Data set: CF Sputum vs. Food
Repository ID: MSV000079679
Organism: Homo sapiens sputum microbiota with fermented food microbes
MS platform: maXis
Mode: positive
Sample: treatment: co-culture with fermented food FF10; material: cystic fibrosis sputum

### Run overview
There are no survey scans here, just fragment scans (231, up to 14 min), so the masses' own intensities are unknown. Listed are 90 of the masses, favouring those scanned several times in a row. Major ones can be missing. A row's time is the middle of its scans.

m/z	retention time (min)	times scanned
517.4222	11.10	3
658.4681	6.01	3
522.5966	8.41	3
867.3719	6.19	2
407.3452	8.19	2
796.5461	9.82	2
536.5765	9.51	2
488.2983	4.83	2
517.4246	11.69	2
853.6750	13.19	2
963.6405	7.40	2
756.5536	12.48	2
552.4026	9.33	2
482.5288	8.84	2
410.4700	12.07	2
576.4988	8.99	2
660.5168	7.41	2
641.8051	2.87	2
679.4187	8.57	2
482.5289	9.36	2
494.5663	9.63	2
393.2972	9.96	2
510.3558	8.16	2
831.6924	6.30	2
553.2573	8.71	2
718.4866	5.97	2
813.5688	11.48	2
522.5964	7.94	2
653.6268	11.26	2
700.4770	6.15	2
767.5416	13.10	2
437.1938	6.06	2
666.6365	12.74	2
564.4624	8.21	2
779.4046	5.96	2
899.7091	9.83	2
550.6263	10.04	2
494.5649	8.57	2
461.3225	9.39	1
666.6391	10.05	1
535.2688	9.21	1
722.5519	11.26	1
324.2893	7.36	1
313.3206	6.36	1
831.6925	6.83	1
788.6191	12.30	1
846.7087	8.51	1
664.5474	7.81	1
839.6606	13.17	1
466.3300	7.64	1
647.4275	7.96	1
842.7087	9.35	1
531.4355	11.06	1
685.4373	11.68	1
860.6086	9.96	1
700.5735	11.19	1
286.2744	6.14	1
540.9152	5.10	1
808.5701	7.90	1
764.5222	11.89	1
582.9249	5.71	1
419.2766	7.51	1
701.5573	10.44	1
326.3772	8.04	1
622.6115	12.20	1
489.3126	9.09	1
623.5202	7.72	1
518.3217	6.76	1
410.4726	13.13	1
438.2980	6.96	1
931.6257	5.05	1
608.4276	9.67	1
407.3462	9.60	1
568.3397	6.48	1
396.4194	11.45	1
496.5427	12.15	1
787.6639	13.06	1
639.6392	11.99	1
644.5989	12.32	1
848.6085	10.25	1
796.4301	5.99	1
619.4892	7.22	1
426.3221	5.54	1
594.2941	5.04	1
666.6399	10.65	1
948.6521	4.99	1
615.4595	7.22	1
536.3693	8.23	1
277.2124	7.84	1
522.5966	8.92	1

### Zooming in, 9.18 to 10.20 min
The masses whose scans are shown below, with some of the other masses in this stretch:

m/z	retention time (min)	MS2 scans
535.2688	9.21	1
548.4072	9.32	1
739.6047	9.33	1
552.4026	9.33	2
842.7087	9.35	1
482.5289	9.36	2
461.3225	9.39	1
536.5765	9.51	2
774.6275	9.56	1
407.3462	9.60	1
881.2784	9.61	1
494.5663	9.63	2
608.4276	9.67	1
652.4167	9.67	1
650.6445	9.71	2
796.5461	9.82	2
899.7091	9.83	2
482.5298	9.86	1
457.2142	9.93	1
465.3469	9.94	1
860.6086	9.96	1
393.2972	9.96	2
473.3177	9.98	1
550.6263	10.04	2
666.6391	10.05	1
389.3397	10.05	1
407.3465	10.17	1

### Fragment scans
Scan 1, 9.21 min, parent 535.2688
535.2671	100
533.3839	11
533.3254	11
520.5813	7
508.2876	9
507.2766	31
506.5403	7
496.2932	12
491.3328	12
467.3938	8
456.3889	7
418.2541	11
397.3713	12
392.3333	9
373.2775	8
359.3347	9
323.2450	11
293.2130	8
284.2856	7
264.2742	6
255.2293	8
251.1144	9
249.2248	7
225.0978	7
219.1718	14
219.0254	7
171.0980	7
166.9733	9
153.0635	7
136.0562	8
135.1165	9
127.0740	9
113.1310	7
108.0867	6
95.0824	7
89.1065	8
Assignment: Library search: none. No confident formula. Neutral losses: CO to 507.2766. Low-mass fragments fit 135.1165 C10H15+.

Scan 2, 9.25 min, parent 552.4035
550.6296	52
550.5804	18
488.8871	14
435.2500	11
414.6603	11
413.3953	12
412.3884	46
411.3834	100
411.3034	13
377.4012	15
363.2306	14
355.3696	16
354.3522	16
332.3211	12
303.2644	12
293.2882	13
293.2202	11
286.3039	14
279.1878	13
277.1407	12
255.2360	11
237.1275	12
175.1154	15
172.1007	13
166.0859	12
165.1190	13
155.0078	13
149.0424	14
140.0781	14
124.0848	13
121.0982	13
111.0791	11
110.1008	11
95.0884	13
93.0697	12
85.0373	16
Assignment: lysophosphatidylethanolamine; LPE 23:0; C28H58NO7P; [M+H]+.

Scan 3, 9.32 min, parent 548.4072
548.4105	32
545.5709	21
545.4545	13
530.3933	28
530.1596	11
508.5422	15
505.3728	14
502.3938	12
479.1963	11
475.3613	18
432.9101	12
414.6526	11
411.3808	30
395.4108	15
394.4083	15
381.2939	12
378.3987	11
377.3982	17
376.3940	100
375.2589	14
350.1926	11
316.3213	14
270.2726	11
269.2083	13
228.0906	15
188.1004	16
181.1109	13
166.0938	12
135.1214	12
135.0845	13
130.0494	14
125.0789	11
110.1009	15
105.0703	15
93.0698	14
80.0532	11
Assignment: Best ion formula, uncertain: C29H59NO6P+. A better scan would help confirm this.

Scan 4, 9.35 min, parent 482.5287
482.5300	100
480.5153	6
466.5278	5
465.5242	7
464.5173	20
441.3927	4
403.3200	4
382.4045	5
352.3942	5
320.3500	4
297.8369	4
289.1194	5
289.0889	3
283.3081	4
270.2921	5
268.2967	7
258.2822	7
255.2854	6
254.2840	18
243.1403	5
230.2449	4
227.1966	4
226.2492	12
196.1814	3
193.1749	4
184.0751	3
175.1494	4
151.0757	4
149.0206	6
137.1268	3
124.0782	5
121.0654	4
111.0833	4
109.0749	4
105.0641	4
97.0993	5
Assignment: Best ion formula, uncertain: C32H68NO+. A better scan would help confirm this.

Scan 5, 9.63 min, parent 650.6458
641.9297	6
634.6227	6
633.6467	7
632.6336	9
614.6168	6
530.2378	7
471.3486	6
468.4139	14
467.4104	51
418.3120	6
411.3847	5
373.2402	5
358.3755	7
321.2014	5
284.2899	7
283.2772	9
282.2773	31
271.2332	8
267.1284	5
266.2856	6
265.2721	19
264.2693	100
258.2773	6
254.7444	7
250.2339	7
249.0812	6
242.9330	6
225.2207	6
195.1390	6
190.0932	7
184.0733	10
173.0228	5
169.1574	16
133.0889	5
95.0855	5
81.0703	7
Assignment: [M+H]+ of Cer 18:1;O2/24:0, C42H83NO3 (rule-based lipid annotation).

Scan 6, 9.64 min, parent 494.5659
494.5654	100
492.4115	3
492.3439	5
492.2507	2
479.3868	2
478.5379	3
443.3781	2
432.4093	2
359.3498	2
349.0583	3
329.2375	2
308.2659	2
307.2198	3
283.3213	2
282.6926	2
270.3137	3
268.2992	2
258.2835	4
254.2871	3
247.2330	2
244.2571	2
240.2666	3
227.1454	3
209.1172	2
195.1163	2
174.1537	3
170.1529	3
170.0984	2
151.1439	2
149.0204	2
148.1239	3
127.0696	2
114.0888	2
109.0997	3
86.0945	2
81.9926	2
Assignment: Best ion formula, uncertain: C34H72N+.

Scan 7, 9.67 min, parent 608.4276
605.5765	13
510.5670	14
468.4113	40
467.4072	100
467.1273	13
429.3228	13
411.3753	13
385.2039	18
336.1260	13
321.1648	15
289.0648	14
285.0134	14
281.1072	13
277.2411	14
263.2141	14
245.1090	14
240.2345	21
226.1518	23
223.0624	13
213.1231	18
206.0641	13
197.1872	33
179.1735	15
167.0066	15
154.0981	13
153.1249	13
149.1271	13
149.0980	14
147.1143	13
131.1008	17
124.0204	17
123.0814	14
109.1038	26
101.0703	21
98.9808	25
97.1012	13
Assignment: Level 3: PE 26:0 | C31H62NO8P | [M+H]+. Only the total of carbons and double bonds is known.

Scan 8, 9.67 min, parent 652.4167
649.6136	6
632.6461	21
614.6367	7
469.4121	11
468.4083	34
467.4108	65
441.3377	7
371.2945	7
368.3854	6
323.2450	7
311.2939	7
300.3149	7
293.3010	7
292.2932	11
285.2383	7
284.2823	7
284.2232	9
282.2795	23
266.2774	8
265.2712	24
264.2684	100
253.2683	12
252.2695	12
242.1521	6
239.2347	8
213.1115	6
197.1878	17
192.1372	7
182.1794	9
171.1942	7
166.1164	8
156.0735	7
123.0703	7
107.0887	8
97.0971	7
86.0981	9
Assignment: Lipid: PS 26:0 (C32H62NO10P, [M+H]+).

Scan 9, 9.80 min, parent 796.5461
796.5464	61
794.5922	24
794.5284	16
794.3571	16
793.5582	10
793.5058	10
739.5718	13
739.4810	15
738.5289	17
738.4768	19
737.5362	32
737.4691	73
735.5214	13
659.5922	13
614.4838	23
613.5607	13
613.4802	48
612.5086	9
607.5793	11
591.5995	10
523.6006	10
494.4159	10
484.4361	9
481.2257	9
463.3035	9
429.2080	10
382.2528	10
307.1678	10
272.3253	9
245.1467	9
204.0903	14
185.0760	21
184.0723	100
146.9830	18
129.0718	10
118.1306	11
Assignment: Ion formula C42H80NNaO9P+; adduct and structure open.

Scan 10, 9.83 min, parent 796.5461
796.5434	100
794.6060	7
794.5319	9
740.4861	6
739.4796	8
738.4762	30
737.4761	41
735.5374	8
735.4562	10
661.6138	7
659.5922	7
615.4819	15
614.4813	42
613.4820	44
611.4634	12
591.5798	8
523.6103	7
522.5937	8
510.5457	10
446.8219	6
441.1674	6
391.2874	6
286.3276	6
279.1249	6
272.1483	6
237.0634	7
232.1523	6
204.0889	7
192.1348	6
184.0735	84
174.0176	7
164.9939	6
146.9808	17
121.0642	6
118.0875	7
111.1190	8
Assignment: Ion formula C42H80NNaO9P+; adduct and structure open. Class: Glycerophospholipids.

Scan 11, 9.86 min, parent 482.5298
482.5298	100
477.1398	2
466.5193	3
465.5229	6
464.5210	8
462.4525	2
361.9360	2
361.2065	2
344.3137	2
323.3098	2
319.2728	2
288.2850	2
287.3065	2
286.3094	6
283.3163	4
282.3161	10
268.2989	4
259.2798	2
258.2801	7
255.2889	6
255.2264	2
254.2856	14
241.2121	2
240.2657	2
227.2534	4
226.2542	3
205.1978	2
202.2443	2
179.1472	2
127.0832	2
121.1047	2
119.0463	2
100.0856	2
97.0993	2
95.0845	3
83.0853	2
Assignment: Best ion formula, uncertain: C32H68NO+. A better scan would help confirm this.

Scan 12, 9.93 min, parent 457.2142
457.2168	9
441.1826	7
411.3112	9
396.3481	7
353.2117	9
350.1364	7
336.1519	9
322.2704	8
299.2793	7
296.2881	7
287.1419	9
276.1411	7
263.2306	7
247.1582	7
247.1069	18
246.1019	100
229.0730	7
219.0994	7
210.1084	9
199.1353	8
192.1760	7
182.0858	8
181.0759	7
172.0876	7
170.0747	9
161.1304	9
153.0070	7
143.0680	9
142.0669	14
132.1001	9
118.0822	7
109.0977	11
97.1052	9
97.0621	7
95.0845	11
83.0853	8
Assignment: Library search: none. No confident formula. Low-mass fragments fit 83.0853 C6H11+.

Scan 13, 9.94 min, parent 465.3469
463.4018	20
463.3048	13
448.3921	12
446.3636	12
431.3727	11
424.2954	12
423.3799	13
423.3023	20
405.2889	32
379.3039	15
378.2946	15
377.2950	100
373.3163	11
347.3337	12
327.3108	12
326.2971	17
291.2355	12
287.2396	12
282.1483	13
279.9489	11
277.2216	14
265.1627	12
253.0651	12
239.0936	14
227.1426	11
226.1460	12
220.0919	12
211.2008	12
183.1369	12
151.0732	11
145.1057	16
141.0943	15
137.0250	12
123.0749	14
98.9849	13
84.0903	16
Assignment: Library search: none. Tentative formulas, best first: C30H45N2O2+ 0.18.

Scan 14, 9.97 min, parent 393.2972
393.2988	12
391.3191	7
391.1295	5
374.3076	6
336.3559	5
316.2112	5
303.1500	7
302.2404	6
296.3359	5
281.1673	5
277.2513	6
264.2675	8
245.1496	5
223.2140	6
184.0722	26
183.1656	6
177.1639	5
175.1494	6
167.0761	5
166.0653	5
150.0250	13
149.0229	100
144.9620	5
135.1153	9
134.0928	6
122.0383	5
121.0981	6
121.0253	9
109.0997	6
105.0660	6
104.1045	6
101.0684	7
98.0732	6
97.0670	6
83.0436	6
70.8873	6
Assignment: Best ion formula, uncertain: C22H42NaO4+. This spectrum alone may not be enough to confirm it.

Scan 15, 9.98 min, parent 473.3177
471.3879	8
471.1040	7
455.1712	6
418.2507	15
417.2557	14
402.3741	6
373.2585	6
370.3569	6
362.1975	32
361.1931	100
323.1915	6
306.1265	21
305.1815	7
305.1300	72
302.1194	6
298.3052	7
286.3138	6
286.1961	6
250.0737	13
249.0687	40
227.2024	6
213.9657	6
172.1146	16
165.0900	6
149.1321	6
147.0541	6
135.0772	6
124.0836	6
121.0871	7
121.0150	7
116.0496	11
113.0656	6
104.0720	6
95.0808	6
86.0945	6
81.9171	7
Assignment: Likely formula C29H45O3P ([M+H]+, ion C29H46O3P+). Class: Benzene and substituted derivatives. A better scan would help confirm this.
Candidates for C29H45O3P [M+H]+, with the chance of each: 0.22 CC(C)(C)c1ccc(OP(C)(=O)Oc2ccc(C(C)(C)C)cc2C(C)(C)C)c(C(C)(C)C)c1 | 0.12 bis(2,4-ditert-butylphenyl) methyl phosphite, COP(Oc1ccc(C(C)(C)C)cc1C(C)(C)C)Oc1ccc(C(C)(C)C)cc1C(C)(C)C | 0.10 Cc1cc(C(C)(C)C)c(OP(O)Oc2ccc(C(C)(C)C)cc2C(C)(C)C)c(C(C)(C)C)c1 | 0.56 something else

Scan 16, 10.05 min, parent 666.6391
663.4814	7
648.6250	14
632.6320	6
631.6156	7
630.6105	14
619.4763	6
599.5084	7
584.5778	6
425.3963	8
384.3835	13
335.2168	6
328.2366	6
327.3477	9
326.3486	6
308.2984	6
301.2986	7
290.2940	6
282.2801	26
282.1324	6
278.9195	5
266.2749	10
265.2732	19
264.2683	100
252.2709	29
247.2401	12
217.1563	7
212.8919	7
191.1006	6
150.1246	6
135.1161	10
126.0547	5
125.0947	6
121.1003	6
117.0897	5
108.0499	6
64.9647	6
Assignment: Likely the lipid Cer 42:1;O3 (C42H83NO4, [M+H]+).

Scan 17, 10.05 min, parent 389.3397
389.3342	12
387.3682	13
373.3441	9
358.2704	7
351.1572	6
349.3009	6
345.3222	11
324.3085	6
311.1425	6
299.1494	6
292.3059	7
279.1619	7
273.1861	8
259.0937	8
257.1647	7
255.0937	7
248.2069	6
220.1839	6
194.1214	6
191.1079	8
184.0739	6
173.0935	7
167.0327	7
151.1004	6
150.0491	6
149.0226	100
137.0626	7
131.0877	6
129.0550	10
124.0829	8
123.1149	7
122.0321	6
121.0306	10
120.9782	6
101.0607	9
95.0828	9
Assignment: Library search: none. No confident formula. Low-mass fragments fit 129.0550 C6H9O3+, 101.0607 C5H9O2+.

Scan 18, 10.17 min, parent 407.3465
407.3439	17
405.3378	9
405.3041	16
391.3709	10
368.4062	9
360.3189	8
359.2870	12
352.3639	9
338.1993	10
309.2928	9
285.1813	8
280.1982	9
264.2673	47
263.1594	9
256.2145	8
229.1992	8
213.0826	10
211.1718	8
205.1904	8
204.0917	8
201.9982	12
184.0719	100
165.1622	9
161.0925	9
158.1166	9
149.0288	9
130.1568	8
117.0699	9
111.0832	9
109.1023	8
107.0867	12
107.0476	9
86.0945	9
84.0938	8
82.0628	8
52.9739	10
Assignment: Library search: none. No confident formula. Low-mass fragments fit 161.0925 C6H13N2O3+, 117.0699 C9H9+.

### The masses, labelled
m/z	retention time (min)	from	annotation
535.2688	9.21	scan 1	not assigned
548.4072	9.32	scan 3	tentatively C29H59NO6P+
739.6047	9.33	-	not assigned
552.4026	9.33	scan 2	LPE 23:0, C28H58NO7P [M+H]+
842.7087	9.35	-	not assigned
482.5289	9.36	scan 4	tentatively C32H68NO+
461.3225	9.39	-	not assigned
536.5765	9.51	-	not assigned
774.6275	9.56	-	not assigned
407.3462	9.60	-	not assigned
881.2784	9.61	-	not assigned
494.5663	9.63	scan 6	tentatively C34H72N+
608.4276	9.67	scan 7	PE 26:0, C31H62NO8P [M+H]+
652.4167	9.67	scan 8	PS 26:0, C32H62NO10P [M+H]+
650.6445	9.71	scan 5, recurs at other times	Cer 18:1;O2/24:0, C42H83NO3 [M+H]+ (perhaps background, or a peak's tail)
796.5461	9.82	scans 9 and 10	probably C42H80NNaO9P+
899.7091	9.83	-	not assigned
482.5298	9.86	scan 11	tentatively C32H68NO+
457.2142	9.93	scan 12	not assigned
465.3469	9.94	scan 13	not assigned
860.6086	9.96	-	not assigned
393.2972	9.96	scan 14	tentatively C22H42NaO4+
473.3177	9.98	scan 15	probably C29H45O3P [M+H]+
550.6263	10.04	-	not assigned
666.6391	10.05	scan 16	likely Cer 42:1;O3, C42H83NO4 [M+H]+
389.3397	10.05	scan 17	not assigned
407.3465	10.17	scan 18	not assigned